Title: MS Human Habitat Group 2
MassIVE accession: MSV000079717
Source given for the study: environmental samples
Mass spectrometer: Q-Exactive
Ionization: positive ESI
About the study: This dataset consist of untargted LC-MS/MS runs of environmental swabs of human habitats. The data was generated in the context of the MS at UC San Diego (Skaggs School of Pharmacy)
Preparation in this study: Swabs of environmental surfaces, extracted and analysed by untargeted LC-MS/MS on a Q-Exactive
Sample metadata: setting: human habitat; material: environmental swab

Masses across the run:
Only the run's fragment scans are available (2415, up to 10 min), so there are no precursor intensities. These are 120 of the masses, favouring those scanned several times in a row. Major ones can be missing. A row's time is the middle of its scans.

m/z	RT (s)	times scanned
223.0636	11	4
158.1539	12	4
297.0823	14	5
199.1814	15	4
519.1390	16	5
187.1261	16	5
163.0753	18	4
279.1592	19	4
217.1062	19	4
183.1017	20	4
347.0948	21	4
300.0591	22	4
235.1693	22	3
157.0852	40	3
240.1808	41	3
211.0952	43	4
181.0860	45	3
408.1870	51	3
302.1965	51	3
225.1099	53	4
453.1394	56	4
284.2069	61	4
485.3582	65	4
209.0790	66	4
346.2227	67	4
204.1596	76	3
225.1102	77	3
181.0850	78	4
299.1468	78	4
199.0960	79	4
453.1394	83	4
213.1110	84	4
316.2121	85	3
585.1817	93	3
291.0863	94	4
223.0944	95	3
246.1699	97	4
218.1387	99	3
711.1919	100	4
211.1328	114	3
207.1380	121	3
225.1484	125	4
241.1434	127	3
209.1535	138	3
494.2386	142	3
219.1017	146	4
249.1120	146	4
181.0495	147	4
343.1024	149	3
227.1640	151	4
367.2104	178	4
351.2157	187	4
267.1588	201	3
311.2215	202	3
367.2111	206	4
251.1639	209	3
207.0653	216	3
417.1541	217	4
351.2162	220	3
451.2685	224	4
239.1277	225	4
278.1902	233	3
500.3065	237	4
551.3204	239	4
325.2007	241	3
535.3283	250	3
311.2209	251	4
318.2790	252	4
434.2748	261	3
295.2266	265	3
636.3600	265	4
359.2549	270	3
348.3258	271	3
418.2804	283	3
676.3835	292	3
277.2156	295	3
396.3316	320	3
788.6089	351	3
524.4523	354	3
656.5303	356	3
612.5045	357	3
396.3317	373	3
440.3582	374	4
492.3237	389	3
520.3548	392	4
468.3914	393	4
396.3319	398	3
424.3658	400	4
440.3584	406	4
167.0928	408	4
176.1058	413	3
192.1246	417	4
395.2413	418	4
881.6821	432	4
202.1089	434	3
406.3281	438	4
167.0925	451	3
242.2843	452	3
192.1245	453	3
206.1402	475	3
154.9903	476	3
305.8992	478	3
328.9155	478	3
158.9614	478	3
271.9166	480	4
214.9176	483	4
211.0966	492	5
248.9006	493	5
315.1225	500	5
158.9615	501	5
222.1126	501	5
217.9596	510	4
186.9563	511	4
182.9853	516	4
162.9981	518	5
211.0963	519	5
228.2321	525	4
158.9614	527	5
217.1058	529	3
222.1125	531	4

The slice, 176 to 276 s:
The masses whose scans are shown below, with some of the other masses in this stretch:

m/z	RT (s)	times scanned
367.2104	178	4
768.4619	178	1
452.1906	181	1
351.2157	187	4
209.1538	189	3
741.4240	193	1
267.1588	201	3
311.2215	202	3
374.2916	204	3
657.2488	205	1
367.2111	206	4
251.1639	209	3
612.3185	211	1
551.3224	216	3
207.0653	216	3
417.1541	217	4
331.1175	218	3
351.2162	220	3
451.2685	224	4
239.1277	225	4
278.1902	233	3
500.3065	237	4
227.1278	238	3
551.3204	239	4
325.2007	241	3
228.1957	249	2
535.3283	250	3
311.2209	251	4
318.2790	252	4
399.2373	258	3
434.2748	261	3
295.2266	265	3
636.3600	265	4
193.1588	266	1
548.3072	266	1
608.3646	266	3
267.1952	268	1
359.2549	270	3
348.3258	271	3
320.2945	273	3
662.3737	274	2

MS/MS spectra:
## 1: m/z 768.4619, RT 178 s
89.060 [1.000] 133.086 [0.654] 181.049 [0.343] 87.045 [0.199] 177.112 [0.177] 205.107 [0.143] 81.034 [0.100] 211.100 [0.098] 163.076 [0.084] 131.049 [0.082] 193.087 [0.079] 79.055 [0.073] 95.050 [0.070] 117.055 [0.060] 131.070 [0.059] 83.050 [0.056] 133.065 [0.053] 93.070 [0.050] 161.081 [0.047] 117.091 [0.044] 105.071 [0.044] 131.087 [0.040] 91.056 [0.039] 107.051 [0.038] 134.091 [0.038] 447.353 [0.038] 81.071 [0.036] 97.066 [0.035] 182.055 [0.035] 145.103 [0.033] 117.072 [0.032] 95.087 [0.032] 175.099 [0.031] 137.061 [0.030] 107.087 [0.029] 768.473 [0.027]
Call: Ion C33H70NO18+, likely [M+NH4]+ of C33H66O18; structure open. (p = 0.76).
Annotated peaks: m/z 205.107 C9H17O5+; m/z 193.087 C11H13O3+; m/z 181.049 C9H9O4+; m/z 177.112 C8H17O4+; m/z 163.076 C10H11O2+; m/z 161.081 C7H13O4+; m/z 133.086 C6H13O3+; m/z 133.065 C9H9O+; m/z 131.070 C6H11O3+; m/z 131.049 C9H7O+; m/z 117.091 C6H13O2+; m/z 117.055 C5H9O3+; m/z 95.050 C6H7O+; m/z 93.070 C7H9+; m/z 89.060 C4H9O2+; m/z 87.045 C4H7O2+; m/z 83.050 C5H7O+; m/z 81.034 C5H5O+; m/z 79.055 C6H7+
Chance of each structure for C33H66O18 [M+NH4]+: 18% O=C(O)CCOCCOCCOCCOCCOCCOCCOCCOCCOCCOCCOCCOCCOCCOCCOCCO; 14% COC(=O)COCCOCCOCCOCCOCCOCCOCCOCCOCCOCCOCCOCCOCCOCCOCCO; 68% other

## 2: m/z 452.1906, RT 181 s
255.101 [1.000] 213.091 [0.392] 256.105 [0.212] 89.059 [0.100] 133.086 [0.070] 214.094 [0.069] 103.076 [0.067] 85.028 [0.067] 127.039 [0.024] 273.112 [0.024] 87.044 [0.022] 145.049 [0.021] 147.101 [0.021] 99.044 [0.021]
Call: Fragments with one fitting formula: 133.086 C6H13O3+, 103.076 C5H11O2+, 89.059 C4H9O2+, 85.028 C4H5O2+. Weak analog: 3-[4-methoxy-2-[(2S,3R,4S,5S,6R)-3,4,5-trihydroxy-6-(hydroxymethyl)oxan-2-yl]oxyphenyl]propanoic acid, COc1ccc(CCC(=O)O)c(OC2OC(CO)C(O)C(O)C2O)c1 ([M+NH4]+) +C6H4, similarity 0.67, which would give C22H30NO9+.

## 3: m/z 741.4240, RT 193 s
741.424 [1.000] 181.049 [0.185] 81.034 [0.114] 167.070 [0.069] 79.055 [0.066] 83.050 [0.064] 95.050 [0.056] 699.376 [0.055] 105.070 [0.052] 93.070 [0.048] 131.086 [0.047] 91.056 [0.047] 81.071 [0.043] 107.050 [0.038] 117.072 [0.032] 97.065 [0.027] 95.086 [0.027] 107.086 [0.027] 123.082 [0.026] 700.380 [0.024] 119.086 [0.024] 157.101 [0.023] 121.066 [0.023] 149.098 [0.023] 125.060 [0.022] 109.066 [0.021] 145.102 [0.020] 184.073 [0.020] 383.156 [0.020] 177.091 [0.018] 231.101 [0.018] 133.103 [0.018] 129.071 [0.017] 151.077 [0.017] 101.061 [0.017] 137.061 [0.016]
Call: Losses from the precursor: C3H6 to 699.376. Fragments with one fitting formula: 157.101 C12H13+, 145.102 C11H13+, 131.086 C10H11+, 125.060 C7H9O2+, 119.086 C9H11+, 107.086 C8H11+, 107.050 C7H7O+, 105.070 C8H9+, 97.065 C6H9O+, 95.086 C7H11+, 95.050 C6H7O+, 93.070 C7H9+, 83.050 C5H7O+, 81.071 C6H9+, 81.034 C5H5O+, 79.055 C6H7+.

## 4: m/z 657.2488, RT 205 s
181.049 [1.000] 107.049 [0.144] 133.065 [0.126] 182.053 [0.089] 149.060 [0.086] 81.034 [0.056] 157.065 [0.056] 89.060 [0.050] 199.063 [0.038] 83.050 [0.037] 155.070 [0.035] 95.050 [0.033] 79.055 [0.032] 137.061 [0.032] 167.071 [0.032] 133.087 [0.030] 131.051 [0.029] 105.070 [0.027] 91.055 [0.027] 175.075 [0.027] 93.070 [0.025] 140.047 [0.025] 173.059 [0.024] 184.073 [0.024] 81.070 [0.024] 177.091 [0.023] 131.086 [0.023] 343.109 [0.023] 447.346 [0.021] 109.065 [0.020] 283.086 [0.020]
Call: Fragments with one fitting formula: 107.049 C7H7O+, 81.034 C5H5O+.

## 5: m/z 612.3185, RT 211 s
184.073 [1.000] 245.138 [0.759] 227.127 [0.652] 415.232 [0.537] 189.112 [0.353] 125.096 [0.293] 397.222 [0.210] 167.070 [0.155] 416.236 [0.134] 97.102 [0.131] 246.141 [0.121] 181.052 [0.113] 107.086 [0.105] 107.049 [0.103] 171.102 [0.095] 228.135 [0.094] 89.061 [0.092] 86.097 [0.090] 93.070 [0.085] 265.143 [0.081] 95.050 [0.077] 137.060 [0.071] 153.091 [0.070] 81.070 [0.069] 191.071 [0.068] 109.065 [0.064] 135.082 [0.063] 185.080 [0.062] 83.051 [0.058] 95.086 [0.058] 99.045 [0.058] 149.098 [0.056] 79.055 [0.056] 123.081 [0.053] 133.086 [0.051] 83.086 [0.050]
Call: Fragments with one fitting formula: 171.102 C9H15O3+, 133.086 C6H13O3+, 125.096 C8H13O+, 109.065 C7H9O+, 107.086 C8H11+, 107.049 C7H7O+, 99.045 C5H7O2+, 97.102 C7H13+, 95.086 C7H11+, 95.050 C6H7O+, 93.070 C7H9+, 86.097 C5H12N+, 83.086 C6H11+, 81.070 C6H9+, 79.055 C6H7+. Formula candidates: C34H46NO9+, score 0.09.

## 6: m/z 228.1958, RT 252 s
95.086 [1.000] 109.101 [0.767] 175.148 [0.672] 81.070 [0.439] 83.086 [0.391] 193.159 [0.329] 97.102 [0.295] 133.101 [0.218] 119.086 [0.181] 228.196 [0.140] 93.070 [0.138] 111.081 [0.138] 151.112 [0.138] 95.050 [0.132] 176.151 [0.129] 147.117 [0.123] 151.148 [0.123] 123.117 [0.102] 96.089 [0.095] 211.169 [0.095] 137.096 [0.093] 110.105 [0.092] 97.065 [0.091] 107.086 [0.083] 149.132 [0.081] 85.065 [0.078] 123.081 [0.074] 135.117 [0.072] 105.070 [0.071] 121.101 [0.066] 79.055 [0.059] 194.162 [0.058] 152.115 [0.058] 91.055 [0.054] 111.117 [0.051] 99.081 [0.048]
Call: Ion formula C13H26NO2+; adduct and structure open. (p = 1.00).
Annotated peaks: m/z 228.196 C13H26NO2+ (precursor); m/z 211.169 C13H23O2+ loss of NH3; m/z 193.159 C13H21O+ loss of H2O + NH3; m/z 175.148 C13H19+ loss of 2 H2O + NH3; m/z 151.148 C11H19+ loss of C2H7NO2; m/z 151.112 C10H15O+; m/z 149.132 C11H17+; m/z 147.117 C11H15+; m/z 135.117 C10H15+; m/z 133.101 C10H13+; m/z 123.117 C9H15+; m/z 121.101 C9H13+; m/z 119.086 C9H11+; m/z 111.117 C8H15+; m/z 111.081 C7H11O+; m/z 109.101 C8H13+; m/z 107.086 C8H11+; m/z 105.070 C8H9+; m/z 99.081 C6H11O+; m/z 97.102 C7H13+; m/z 97.065 C6H9O+; m/z 95.086 C7H11+; m/z 95.050 C6H7O+; m/z 93.070 C7H9+; m/z 91.055 C7H7+; m/z 85.065 C5H9O+; m/z 83.086 C6H11+; m/z 81.070 C6H9+; m/z 79.055 C6H7+

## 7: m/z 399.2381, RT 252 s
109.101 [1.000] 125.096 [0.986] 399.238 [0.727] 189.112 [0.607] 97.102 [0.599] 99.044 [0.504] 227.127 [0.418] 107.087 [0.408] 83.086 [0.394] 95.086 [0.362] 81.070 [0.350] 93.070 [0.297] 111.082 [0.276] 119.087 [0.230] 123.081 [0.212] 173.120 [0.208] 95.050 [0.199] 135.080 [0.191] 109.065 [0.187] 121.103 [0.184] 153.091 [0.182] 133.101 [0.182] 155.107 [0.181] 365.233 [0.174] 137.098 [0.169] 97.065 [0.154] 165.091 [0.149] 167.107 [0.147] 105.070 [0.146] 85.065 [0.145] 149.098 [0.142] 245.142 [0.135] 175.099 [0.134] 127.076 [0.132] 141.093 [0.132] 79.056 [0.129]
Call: Ion formula C21H35O7+; adduct and structure open. (p = 0.94).
Annotated peaks: m/z 399.238 C21H35O7+ (precursor); m/z 227.127 C12H19O4+; m/z 189.112 C9H17O4+; m/z 167.107 C10H15O2+; m/z 165.091 C10H13O2+; m/z 155.107 C9H15O2+; m/z 153.091 C9H13O2+; m/z 135.080 C9H11O+; m/z 133.101 C10H13+; m/z 127.076 C7H11O2+; m/z 125.096 C8H13O+; m/z 109.101 C8H13+; m/z 109.065 C7H9O+; m/z 105.070 C8H9+; m/z 99.044 C5H7O2+; m/z 97.102 C7H13+; m/z 97.065 C6H9O+; m/z 95.086 C7H11+; m/z 95.050 C6H7O+; m/z 93.070 C7H9+; m/z 85.065 C5H9O+; m/z 83.086 C6H11+; m/z 81.070 C6H9+

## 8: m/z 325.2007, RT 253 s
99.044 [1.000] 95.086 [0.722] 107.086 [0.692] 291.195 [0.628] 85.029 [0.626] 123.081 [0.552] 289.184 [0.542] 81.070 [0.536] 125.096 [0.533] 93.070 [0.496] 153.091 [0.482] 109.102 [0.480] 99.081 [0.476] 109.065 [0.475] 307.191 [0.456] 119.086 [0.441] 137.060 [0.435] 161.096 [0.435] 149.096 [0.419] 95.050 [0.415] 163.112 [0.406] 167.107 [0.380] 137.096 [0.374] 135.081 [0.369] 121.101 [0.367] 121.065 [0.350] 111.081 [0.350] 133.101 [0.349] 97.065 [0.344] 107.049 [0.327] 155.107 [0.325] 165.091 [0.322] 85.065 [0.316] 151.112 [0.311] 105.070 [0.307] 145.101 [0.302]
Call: Ion C18H29O5+, likely [M+H]+ of C18H28O5; structure open. (p = 0.86).
Annotated peaks: m/z 307.191 C18H27O4+ loss of H2O; m/z 167.107 C10H15O2+; m/z 165.091 C10H13O2+; m/z 163.112 C11H15O+; m/z 161.096 C11H13O+; m/z 155.107 C9H15O2+; m/z 153.091 C9H13O2+; m/z 151.112 C10H15O+; m/z 149.096 C10H13O+; m/z 145.101 C11H13+; m/z 137.096 C9H13O+; m/z 137.060 C8H9O2+; m/z 135.081 C9H11O+; m/z 133.101 C10H13+; m/z 125.096 C8H13O+; m/z 121.101 C9H13+; m/z 121.065 C8H9O+; m/z 119.086 C9H11+; m/z 111.081 C7H11O+; m/z 109.102 C8H13+; m/z 109.065 C7H9O+; m/z 107.086 C8H11+; m/z 107.049 C7H7O+; m/z 105.070 C8H9+; m/z 99.081 C6H11O+; m/z 99.044 C5H7O2+; m/z 97.065 C6H9O+; m/z 95.086 C7H11+; m/z 95.050 C6H7O+; m/z 93.070 C7H9+; m/z 85.065 C5H9O+; m/z 85.029 C4H5O2+; m/z 81.070 C6H9+
Chance of each structure for C18H28O5 [M+H]+: 9% Hymeglusin, CC(=CC(=O)O)C=C(C)CC(C)CCCCC1OC(=O)C1CO; 5% CC12CC3OCCCC3OC1CC1OC3CCCOC3CC1O2; 86% other

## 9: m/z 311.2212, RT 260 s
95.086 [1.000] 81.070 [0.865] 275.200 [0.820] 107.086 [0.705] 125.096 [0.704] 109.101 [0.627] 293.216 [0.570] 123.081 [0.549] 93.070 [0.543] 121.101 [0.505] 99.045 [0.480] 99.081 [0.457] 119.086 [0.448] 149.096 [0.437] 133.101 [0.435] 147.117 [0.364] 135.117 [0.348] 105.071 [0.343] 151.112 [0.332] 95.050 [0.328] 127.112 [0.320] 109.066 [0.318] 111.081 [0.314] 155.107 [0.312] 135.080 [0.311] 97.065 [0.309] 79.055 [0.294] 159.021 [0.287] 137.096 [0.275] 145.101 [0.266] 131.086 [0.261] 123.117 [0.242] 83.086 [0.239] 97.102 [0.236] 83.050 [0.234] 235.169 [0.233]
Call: Ion formula C18H31O4+; adduct and structure open. (p = 1.00).
Annotated peaks: m/z 275.200 C18H27O2+ loss of 2 H2O; m/z 235.169 C15H23O2+ loss of C3H8O2; m/z 155.107 C9H15O2+; m/z 151.112 C10H15O+; m/z 149.096 C10H13O+; m/z 147.117 C11H15+; m/z 145.101 C11H13+; m/z 137.096 C9H13O+; m/z 135.117 C10H15+; m/z 135.080 C9H11O+; m/z 133.101 C10H13+; m/z 131.086 C10H11+; m/z 127.112 C8H15O+; m/z 125.096 C8H13O+; m/z 123.117 C9H15+; m/z 121.101 C9H13+; m/z 119.086 C9H11+; m/z 111.081 C7H11O+; m/z 109.101 C8H13+; m/z 107.086 C8H11+; m/z 99.081 C6H11O+; m/z 99.045 C5H7O2+; m/z 97.102 C7H13+; m/z 97.065 C6H9O+; m/z 95.086 C7H11+; m/z 95.050 C6H7O+; m/z 93.070 C7H9+; m/z 83.086 C6H11+; m/z 83.050 C5H7O+; m/z 81.070 C6H9+; m/z 79.055 C6H7+

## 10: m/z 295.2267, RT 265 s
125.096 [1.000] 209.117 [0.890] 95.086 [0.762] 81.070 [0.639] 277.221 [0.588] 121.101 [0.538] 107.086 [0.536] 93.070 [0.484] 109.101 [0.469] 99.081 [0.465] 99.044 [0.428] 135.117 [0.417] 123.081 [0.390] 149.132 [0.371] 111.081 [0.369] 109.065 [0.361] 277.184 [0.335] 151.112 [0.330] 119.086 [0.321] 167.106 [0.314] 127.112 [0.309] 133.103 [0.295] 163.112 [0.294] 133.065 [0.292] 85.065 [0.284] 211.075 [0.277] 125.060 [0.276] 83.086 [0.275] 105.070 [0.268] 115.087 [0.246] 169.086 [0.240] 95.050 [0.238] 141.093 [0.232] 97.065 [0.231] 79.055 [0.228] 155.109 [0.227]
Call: Ion C18H31O3+, likely [M+H]+ of C18H30O3; structure open. (p = 0.94).
Annotated peaks: m/z 209.117 C12H17O3+ loss of C6H14; m/z 169.086 C9H13O3+; m/z 167.106 C10H15O2+; m/z 163.112 C11H15O+; m/z 151.112 C10H15O+; m/z 149.132 C11H17+; m/z 135.117 C10H15+; m/z 133.065 C9H9O+; m/z 127.112 C8H15O+; m/z 125.096 C8H13O+; m/z 125.060 C7H9O2+; m/z 121.101 C9H13+; m/z 119.086 C9H11+; m/z 111.081 C7H11O+; m/z 109.101 C8H13+; m/z 109.065 C7H9O+; m/z 107.086 C8H11+; m/z 105.070 C8H9+; m/z 99.081 C6H11O+; m/z 99.044 C5H7O2+; m/z 97.065 C6H9O+; m/z 95.086 C7H11+; m/z 95.050 C6H7O+; m/z 93.070 C7H9+; m/z 85.065 C5H9O+; m/z 83.086 C6H11+; m/z 81.070 C6H9+; m/z 79.055 C6H7+

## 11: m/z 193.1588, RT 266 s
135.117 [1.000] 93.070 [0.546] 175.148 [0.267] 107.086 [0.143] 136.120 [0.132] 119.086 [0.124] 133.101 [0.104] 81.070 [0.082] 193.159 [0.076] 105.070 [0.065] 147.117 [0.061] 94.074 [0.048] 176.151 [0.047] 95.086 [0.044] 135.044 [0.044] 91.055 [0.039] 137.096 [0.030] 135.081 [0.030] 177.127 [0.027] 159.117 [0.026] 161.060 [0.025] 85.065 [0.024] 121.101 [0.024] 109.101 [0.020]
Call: Ion C13H21O+, likely [M+H]+ of C13H20O; structure open. (p = 0.79).
Annotated peaks: m/z 193.159 C13H21O+ (precursor); m/z 175.148 C13H19+ loss of H2O; m/z 147.117 C11H15+ loss of C2H6O; m/z 135.117 C10H15+ loss of C3H6O; m/z 133.101 C10H13+ loss of C3H8O; m/z 119.086 C9H11+ loss of C4H10O; m/z 107.086 C8H11+ loss of C5H10O; m/z 105.070 C8H9+ loss of C5H12O; m/z 95.086 C7H11+ loss of C6H10O; m/z 93.070 C7H9+; m/z 81.070 C6H9+
Chance of each structure for C13H20O [M+H]+: 10% Ionone, CC(=O)C=CC1C(C)=CCCC1(C)C; 5% 1-(3-methyl-6-prop-1-en-2-ylcyclohex-2-en-1-yl)propan-2-one, C=C(C)C1CCC(C)=CC1CC(C)=O; 4% pseudoionone, CC(=O)C=CC=C(C)CCC=C(C)C; 81% other

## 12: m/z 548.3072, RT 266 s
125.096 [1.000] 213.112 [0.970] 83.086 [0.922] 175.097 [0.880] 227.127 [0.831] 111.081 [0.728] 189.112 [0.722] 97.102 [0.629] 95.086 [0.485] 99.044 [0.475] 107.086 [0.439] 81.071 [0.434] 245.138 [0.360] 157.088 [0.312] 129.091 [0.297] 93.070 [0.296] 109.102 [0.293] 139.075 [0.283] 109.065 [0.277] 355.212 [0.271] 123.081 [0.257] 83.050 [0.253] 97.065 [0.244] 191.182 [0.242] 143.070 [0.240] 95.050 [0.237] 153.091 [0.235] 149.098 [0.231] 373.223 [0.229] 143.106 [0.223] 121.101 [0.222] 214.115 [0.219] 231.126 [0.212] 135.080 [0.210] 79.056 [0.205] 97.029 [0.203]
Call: Ion formula probably C27H42N5O7+. The call may need more than this one scan. (p = 0.69).
Annotated peaks: m/z 355.212 C19H31O6+; m/z 245.138 C12H21O5+; m/z 231.126 C14H17NO2+•; m/z 227.127 C12H19O4+; m/z 213.112 C11H17O4+; m/z 189.112 C9H17O4+; m/z 175.097 C8H15O4+; m/z 157.088 C11H11N+•; m/z 153.091 C9H13O2+; m/z 143.106 C8H15O2+; m/z 143.070 C7H11O3+; m/z 139.075 C8H11O2+; m/z 135.080 C9H11O+; m/z 129.091 C7H13O2+; m/z 125.096 C8H13O+; m/z 121.101 C9H13+; m/z 111.081 C7H11O+; m/z 109.102 C8H13+; m/z 109.065 C7H9O+; m/z 107.086 C8H11+; m/z 99.044 C5H7O2+; m/z 97.102 C7H13+; m/z 97.065 C6H9O+; m/z 97.029 C5H5O2+; m/z 95.086 C7H11+; m/z 95.050 C6H7O+; m/z 93.070 C7H9+; m/z 83.086 C6H11+; m/z 83.050 C5H7O+; m/z 81.071 C6H9+

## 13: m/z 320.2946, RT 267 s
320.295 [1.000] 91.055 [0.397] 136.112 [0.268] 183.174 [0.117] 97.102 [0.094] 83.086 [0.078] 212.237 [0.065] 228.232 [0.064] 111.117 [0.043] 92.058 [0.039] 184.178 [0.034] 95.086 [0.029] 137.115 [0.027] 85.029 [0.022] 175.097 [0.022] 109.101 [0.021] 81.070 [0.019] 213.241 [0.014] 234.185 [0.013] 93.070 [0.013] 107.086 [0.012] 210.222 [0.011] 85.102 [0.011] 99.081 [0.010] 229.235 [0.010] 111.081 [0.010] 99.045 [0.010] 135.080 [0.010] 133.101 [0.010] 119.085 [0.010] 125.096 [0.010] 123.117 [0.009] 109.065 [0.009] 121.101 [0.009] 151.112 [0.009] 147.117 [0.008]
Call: Ion formula C21H38NO+; adduct and structure open. (p = 1.00).
Annotated peaks: m/z 320.295 C21H38NO+ (precursor); m/z 228.232 C14H30NO+ loss of C7H8; m/z 212.237 C14H30N+; m/z 183.174 C12H23O+; m/z 136.112 C9H14N+; m/z 111.117 C8H15+; m/z 109.101 C8H13+; m/z 97.102 C7H13+; m/z 95.086 C7H11+; m/z 91.055 C7H7+; m/z 83.086 C6H11+; m/z 81.070 C6H9+

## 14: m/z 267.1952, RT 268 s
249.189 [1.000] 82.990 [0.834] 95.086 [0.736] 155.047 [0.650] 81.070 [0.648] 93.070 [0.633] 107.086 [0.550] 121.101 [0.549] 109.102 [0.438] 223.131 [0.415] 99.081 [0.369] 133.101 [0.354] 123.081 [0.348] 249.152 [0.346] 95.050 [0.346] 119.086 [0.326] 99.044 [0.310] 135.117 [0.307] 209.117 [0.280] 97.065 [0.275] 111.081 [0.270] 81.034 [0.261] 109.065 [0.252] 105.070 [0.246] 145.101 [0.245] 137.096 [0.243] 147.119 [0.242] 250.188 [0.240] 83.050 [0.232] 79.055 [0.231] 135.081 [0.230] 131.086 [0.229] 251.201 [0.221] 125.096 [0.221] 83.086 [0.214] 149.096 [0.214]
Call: Ion C16H27O3+, likely [M+H]+ of C16H26O3; structure open. (p = 0.81).
Annotated peaks: m/z 209.117 C12H17O3+ loss of C4H10; m/z 149.096 C10H13O+; m/z 145.101 C11H13+; m/z 137.096 C9H13O+; m/z 135.117 C10H15+; m/z 135.081 C9H11O+; m/z 133.101 C10H13+; m/z 131.086 C10H11+; m/z 125.096 C8H13O+; m/z 121.101 C9H13+; m/z 119.086 C9H11+; m/z 111.081 C7H11O+; m/z 109.102 C8H13+; m/z 109.065 C7H9O+; m/z 107.086 C8H11+; m/z 105.070 C8H9+; m/z 99.081 C6H11O+; m/z 99.044 C5H7O2+; m/z 97.065 C6H9O+; m/z 95.086 C7H11+; m/z 95.050 C6H7O+; m/z 93.070 C7H9+; m/z 83.086 C6H11+; m/z 83.050 C5H7O+; m/z 81.070 C6H9+; m/z 81.034 C5H5O+; m/z 79.055 C6H7+

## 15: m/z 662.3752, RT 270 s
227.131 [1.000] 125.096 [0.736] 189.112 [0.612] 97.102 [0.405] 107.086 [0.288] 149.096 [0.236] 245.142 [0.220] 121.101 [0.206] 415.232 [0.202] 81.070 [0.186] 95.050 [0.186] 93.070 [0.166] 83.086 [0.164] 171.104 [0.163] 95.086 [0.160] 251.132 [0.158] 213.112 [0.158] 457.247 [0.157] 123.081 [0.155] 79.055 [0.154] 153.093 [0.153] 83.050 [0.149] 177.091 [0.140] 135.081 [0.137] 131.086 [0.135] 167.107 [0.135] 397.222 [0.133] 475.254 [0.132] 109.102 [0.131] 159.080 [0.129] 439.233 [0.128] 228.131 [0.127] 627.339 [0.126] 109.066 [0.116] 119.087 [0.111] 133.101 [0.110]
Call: Ion formula C32H56NO13+; adduct and structure open. This ion alone may not settle the call. (p = 0.92).
Annotated peaks: m/z 627.339 C32H51O12+ loss of H2O + NH3; m/z 475.254 C23H39O10+; m/z 439.233 C23H35O8+; m/z 415.232 C21H35O8+; m/z 397.222 C21H33O7+; m/z 251.132 C17H17NO+•; m/z 245.142 C15H19NO2+•; m/z 227.131 C15H17NO+•; m/z 213.112 C11H17O4+; m/z 189.112 C9H17O4+; m/z 177.091 C11H13O2+; m/z 171.104 C12H13N+•; m/z 167.107 C10H15O2+; m/z 159.080 C11H11O+; m/z 149.096 C10H13O+; m/z 135.081 C9H11O+; m/z 133.101 C10H13+; m/z 131.086 C10H11+; m/z 125.096 C8H13O+; m/z 121.101 C9H13+; m/z 109.102 C8H13+; m/z 107.086 C8H11+; m/z 97.102 C7H13+; m/z 95.086 C7H11+; m/z 95.050 C6H7O+; m/z 93.070 C7H9+; m/z 83.086 C6H11+; m/z 83.050 C5H7O+; m/z 81.070 C6H9+; m/z 79.055 C6H7+

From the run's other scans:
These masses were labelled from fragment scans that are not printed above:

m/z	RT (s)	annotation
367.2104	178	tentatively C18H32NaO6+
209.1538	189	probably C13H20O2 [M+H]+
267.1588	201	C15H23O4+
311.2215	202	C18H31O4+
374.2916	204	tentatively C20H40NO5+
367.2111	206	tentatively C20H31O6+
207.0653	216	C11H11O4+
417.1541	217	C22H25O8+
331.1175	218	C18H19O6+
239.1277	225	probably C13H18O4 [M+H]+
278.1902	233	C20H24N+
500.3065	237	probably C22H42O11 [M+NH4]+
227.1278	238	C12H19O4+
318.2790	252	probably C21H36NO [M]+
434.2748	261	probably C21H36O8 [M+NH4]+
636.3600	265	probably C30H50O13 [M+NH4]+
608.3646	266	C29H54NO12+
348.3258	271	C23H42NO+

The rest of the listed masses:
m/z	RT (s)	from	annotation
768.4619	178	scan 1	probably C33H66O18 [M+NH4]+
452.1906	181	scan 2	unlabelled
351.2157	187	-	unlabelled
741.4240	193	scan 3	unlabelled
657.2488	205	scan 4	unlabelled
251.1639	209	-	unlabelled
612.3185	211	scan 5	unlabelled
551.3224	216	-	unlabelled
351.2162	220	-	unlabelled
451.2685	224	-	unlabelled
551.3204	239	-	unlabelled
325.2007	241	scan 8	probably C18H28O5 [M+H]+
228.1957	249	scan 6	C13H26NO2+
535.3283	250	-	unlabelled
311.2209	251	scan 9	C18H31O4+
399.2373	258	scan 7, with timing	probably [M+H-H2O]+ of the molecule that gives 434.2748 (C21H36O8)
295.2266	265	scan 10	probably C18H30O3 [M+H]+
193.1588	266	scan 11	probably C13H20O [M+H]+
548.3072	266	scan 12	tentatively C27H42N5O7+
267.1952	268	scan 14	probably C16H26O3 [M+H]+
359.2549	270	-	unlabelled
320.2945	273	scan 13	C21H38NO+
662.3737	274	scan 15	probably C32H56NO13+

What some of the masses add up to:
- At 261 s, 2 masses probably come from one molecule, C21H36O8: 434.2748 [M+NH4]+ and 399.2373 [M+H-H2O]+.